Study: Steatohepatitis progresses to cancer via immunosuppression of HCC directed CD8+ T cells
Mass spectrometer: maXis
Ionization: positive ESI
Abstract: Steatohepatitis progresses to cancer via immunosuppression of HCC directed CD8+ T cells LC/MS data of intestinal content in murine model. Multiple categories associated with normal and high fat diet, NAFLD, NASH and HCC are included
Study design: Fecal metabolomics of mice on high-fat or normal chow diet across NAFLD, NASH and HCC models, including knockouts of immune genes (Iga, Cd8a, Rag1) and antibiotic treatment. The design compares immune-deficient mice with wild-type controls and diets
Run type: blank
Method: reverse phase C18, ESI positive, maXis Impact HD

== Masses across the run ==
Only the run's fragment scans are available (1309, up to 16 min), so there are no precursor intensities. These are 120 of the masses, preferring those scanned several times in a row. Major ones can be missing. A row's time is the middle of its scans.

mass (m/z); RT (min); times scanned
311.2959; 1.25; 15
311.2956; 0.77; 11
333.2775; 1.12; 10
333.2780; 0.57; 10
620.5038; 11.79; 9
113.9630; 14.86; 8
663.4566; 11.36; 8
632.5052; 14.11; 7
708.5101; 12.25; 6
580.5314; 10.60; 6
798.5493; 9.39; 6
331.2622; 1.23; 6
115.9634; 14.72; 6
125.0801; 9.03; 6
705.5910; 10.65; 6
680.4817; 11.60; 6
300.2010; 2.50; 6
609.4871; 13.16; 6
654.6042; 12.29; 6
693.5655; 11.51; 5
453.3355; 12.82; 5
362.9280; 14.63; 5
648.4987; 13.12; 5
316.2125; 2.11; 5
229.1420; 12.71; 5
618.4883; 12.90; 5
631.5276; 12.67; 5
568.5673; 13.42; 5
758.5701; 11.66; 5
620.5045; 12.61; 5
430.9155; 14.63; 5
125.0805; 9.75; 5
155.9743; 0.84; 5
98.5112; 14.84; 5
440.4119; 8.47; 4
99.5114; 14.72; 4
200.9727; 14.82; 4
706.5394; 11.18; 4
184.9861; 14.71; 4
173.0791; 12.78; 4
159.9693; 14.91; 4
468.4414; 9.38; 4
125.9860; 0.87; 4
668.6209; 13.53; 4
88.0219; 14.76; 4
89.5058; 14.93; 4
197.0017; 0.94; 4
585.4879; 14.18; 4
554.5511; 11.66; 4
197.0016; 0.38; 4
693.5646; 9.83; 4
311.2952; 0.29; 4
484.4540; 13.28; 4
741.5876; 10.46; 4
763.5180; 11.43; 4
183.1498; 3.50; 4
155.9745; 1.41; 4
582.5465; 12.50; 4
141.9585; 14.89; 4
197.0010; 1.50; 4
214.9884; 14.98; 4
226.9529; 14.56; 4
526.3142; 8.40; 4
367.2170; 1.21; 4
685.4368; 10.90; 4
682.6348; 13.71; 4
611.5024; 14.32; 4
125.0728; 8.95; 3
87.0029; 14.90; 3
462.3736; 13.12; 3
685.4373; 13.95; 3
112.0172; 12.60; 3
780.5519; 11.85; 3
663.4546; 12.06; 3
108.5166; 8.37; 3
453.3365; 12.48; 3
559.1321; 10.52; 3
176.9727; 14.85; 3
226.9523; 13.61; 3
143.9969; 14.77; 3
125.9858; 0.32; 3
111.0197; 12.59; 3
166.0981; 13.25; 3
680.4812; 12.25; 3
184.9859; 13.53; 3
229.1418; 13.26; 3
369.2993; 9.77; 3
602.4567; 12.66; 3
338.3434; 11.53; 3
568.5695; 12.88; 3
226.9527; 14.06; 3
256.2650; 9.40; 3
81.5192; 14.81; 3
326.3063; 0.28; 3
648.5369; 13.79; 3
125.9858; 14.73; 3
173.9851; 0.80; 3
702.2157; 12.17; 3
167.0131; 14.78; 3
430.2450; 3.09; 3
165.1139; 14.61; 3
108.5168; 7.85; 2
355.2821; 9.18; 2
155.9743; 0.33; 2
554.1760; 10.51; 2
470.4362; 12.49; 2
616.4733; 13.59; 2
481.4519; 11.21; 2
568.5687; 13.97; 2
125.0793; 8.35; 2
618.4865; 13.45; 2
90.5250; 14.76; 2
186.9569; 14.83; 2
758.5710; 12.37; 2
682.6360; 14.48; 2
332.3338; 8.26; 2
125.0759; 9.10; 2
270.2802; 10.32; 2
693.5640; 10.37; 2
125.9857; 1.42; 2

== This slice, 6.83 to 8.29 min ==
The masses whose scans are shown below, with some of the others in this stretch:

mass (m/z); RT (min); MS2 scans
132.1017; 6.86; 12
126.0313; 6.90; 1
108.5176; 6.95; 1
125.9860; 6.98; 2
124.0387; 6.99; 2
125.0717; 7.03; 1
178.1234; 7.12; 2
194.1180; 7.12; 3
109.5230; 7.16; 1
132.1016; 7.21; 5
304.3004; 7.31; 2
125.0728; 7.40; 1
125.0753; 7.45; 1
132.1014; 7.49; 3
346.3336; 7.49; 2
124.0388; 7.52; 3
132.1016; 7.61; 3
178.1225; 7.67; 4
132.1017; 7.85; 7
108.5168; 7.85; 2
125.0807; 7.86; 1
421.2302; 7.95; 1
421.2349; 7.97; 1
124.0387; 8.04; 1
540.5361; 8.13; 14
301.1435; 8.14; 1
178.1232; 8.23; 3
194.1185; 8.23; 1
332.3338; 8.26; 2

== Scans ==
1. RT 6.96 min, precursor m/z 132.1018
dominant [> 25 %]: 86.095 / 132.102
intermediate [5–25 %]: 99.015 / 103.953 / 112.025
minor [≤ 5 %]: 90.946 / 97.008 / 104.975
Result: [M+H]+ of C6H13NO2; a weak lead is Leucine, CC(C)CC(N)C(=O)O or something close to it. Confidence 0.60. Likely class: Carboxylic acids and derivatives. This scan alone may not settle the call.
Peak assignments:
  132.102 C6H14NO2+ precursor
  86.095 C5H12N+

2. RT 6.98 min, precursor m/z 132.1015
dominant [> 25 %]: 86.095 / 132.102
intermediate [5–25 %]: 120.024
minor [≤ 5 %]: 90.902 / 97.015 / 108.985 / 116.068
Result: Composition C6H14NO2+; not identified further.

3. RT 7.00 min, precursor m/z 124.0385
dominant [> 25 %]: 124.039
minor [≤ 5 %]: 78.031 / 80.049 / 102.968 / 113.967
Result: Ion formula probably C6H6NO2+.

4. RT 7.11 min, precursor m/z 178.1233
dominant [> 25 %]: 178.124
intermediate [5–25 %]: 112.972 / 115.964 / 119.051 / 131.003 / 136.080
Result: Composition C11H16NO+; not identified further. This scan alone may not settle the call.

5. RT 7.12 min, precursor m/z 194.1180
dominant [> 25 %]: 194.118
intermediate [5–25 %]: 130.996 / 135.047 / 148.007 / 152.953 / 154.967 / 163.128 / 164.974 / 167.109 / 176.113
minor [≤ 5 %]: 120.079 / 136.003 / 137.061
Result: Composition C11H16NO2+; not identified further. This scan alone may not settle the call.

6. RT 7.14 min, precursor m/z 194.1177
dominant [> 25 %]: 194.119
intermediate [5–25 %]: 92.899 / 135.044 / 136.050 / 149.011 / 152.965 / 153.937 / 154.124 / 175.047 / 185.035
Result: Ion formula probably C11H16NO2+.

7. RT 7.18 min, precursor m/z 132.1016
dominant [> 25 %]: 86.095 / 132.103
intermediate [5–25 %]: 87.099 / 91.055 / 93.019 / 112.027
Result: C6H14NO2+; most likely C6H13NO2 as [M+H]+. No structure assigned. Confidence 0.90. Likely class: Carboxylic acids and derivatives. This scan alone may not settle the call.
Structure candidates for C6H13NO2 [M+H]+, most likely first:
  23% Leucine, CC(C)CC(N)C(=O)O
  77% none of these
Peak assignments:
  132.103 C6H14NO2+ precursor
  86.095 C5H12N+

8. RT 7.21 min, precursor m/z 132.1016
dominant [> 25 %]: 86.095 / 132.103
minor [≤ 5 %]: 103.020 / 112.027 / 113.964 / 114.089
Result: [M+H]+ of C6H13NO2; a weak lead is Leucine, CC(C)CC(N)C(=O)O or something close to it. Confidence 0.64.
Peak assignments:
  132.103 C6H14NO2+ precursor
  86.095 C5H12N+

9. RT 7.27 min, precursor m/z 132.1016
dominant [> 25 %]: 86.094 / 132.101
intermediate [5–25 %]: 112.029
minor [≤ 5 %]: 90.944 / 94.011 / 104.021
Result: Ion formula probably C6H14NO2+.

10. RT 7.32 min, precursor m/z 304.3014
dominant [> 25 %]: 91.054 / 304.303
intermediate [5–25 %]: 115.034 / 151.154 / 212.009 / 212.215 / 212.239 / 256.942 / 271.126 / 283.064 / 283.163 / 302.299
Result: [M]+ of C21H38N; a weak lead is Benzododecinium, CCCCCCCCCCCC[N+](C)(C)Cc1ccccc1 or something close to it.

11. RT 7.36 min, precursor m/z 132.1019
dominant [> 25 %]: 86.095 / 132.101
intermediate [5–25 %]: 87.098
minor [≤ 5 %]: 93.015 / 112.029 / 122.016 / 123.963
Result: [M+H]+ of C6H13NO2; a weak lead is Leucine, CC(C)CC(N)C(=O)O or something close to it. Confidence 0.60.
Peak assignments:
  132.101 C6H14NO2+ precursor
  86.095 C5H12N+

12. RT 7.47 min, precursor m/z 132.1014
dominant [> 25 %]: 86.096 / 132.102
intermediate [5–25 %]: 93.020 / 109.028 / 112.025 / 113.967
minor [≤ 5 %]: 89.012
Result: [M+H]+ of C6H13NO2; a weak lead is Leucine, CC(C)CC(N)C(=O)O or something close to it. Confidence 0.64. Likely class: Carboxylic acids and derivatives.
Peak assignments:
  132.102 C6H14NO2+ precursor
  86.096 C5H12N+

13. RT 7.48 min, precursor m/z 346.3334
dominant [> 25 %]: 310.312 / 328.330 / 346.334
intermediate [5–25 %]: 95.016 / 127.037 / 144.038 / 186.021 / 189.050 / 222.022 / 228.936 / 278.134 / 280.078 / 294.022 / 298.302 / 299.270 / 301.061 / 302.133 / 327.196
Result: Ion formula probably C20H44NO3+. This scan alone may not settle the call. Some main peaks are unassigned, so the spectrum may be mixed.

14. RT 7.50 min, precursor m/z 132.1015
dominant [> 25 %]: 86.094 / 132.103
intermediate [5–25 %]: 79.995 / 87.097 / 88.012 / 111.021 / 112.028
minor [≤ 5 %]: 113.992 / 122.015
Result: Composition C6H14NO2+; not identified further. This scan alone may not settle the call.

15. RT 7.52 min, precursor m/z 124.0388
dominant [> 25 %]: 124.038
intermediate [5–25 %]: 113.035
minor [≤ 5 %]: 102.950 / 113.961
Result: Composition C6H6NO2+; not identified further. This scan alone may not settle the call.

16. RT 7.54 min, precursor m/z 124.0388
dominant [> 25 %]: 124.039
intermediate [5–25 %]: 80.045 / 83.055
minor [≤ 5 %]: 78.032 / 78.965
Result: Ion formula probably C6H6NO2+.

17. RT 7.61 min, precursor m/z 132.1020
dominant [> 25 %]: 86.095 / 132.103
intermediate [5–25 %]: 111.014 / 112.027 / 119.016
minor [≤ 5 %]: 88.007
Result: Composition C6H14NO2+; not identified further.

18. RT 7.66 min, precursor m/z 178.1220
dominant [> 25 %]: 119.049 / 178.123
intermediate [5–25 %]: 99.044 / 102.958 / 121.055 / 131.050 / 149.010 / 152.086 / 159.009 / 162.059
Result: Composition C11H16NO+; not identified further. This scan alone may not settle the call.

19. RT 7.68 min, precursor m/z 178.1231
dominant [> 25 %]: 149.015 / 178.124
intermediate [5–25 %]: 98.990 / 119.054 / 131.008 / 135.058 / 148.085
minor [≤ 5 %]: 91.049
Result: Composition C11H16NO+; not identified further. This scan alone may not settle the call.

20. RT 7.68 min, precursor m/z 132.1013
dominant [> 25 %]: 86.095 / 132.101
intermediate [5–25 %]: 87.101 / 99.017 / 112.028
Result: C6H14NO2+; most likely C6H13NO2 as [M+H]+. No structure assigned. This scan alone may not settle the call. Confidence 0.92.
Structure candidates for C6H13NO2 [M+H]+, most likely first:
  41% Leucine, CC(C)CC(N)C(=O)O
  8% Isoleucine, CCC(C)C(N)C(=O)O
  51% none of these
Peak assignments:
  132.101 C6H14NO2+ precursor
  86.095 C5H12N+

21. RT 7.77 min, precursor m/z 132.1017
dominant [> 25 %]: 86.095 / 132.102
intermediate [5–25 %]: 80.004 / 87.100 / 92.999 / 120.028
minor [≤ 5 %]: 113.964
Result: [M+H]+ of C6H13NO2; a weak lead is Leucine, CC(C)CC(N)C(=O)O or something close to it. This scan alone may not settle the call. Confidence 0.57.
Peak assignments:
  132.102 C6H14NO2+ precursor
  86.095 C5H12N+

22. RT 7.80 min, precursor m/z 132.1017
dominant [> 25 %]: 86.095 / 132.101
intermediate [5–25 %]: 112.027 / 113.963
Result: [M+H]+ of C6H13NO2; a weak lead is Leucine, CC(C)CC(N)C(=O)O or something close to it. Confidence 0.64.
Peak assignments:
  132.101 C6H14NO2+ precursor
  86.095 C5H12N+

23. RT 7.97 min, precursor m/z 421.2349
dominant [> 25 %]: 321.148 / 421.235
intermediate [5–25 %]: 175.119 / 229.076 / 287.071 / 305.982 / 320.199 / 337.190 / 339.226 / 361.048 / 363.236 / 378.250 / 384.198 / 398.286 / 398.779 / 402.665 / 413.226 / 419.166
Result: Ion formula probably C18H39NaO7P+. This scan alone may not settle the call. Some main peaks are unassigned, so the spectrum may be mixed.

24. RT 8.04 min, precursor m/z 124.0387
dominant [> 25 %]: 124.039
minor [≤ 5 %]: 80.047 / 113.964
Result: Composition C6H6NO2+; not identified further. This scan alone may not settle the call.

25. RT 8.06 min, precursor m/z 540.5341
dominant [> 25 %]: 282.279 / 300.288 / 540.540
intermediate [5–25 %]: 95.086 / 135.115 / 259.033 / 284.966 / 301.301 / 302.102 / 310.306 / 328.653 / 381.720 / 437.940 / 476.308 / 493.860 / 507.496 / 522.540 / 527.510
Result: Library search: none. Candidate ion formulas, none certain: C34H70NO3+ 0.10.

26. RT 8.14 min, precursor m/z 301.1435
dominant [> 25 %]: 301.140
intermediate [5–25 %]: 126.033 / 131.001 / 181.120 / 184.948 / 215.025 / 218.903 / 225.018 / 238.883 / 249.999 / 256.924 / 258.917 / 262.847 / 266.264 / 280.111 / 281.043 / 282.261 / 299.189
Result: Ion formula probably C16H22NaO4+. This ion alone may not settle the call.

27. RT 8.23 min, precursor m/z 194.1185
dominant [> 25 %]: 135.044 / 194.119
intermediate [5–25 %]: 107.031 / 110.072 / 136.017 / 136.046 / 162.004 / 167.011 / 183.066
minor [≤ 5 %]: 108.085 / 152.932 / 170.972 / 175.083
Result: Ion formula probably C11H16NO2+. This scan alone may not settle the call.

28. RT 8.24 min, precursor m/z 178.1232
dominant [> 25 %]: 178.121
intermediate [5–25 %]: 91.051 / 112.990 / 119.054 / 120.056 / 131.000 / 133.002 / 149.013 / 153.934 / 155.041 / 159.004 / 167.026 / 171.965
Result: Composition C11H16NO+; not identified further. This scan alone may not settle the call.

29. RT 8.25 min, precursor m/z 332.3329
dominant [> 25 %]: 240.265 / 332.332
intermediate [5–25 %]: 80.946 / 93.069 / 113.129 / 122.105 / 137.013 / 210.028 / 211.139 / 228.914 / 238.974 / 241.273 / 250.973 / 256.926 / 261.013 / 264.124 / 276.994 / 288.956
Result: Composition C23H42N+; not identified further. This scan alone may not settle the call. Some main peaks are unassigned, so the spectrum may be mixed.

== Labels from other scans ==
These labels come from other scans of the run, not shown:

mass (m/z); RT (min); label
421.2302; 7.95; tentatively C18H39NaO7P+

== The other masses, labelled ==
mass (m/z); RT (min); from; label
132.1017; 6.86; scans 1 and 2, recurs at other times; tentatively Leucine or an isomer, C6H13NO2 [M+H]+ (perhaps background, or a peak's tail)
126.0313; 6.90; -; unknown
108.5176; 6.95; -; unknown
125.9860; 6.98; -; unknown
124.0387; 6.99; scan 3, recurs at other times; tentatively C6H6NO2+ (perhaps background, or a peak's tail)
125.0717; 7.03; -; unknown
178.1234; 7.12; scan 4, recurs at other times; probably C11H16NO+ (perhaps background, or a peak's tail)
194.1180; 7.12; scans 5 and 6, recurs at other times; probably C11H16NO2+ (perhaps background, or a peak's tail)
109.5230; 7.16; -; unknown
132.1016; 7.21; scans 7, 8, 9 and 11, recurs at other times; tentatively Leucine or an isomer, C6H13NO2 [M+H]+ (perhaps background, or a peak's tail)
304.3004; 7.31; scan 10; tentatively Benzododecinium or an isomer, C21H38N [M]+, usually a lab contaminant
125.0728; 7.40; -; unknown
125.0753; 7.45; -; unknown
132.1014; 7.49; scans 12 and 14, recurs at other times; tentatively Leucine or an isomer, C6H13NO2 [M+H]+ (perhaps background, or a peak's tail)
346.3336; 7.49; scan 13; tentatively C20H44NO3+ (the spectrum may be mixed)
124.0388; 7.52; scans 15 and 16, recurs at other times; probably C6H6NO2+ (perhaps background, or a peak's tail)
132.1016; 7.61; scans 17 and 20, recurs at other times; probably C6H13NO2 [M+H]+ (perhaps background, or a peak's tail)
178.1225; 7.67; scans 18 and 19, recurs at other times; probably C11H16NO+ (perhaps background, or a peak's tail)
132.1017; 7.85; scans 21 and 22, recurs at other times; tentatively Leucine or an isomer, C6H13NO2 [M+H]+ (perhaps background, or a peak's tail)
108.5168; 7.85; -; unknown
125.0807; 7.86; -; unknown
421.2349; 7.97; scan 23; tentatively C18H39NaO7P+ (the spectrum may be mixed)
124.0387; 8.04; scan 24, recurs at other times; probably C6H6NO2+ (perhaps background, or a peak's tail)
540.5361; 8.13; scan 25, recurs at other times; unknown (perhaps background, or a peak's tail)
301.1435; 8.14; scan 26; tentatively C16H22NaO4+
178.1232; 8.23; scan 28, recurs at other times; probably C11H16NO+ (perhaps background, or a peak's tail)
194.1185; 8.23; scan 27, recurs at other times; tentatively C11H16NO2+ (perhaps background, or a peak's tail)
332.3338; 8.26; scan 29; probably C23H42N+ (the spectrum may be mixed)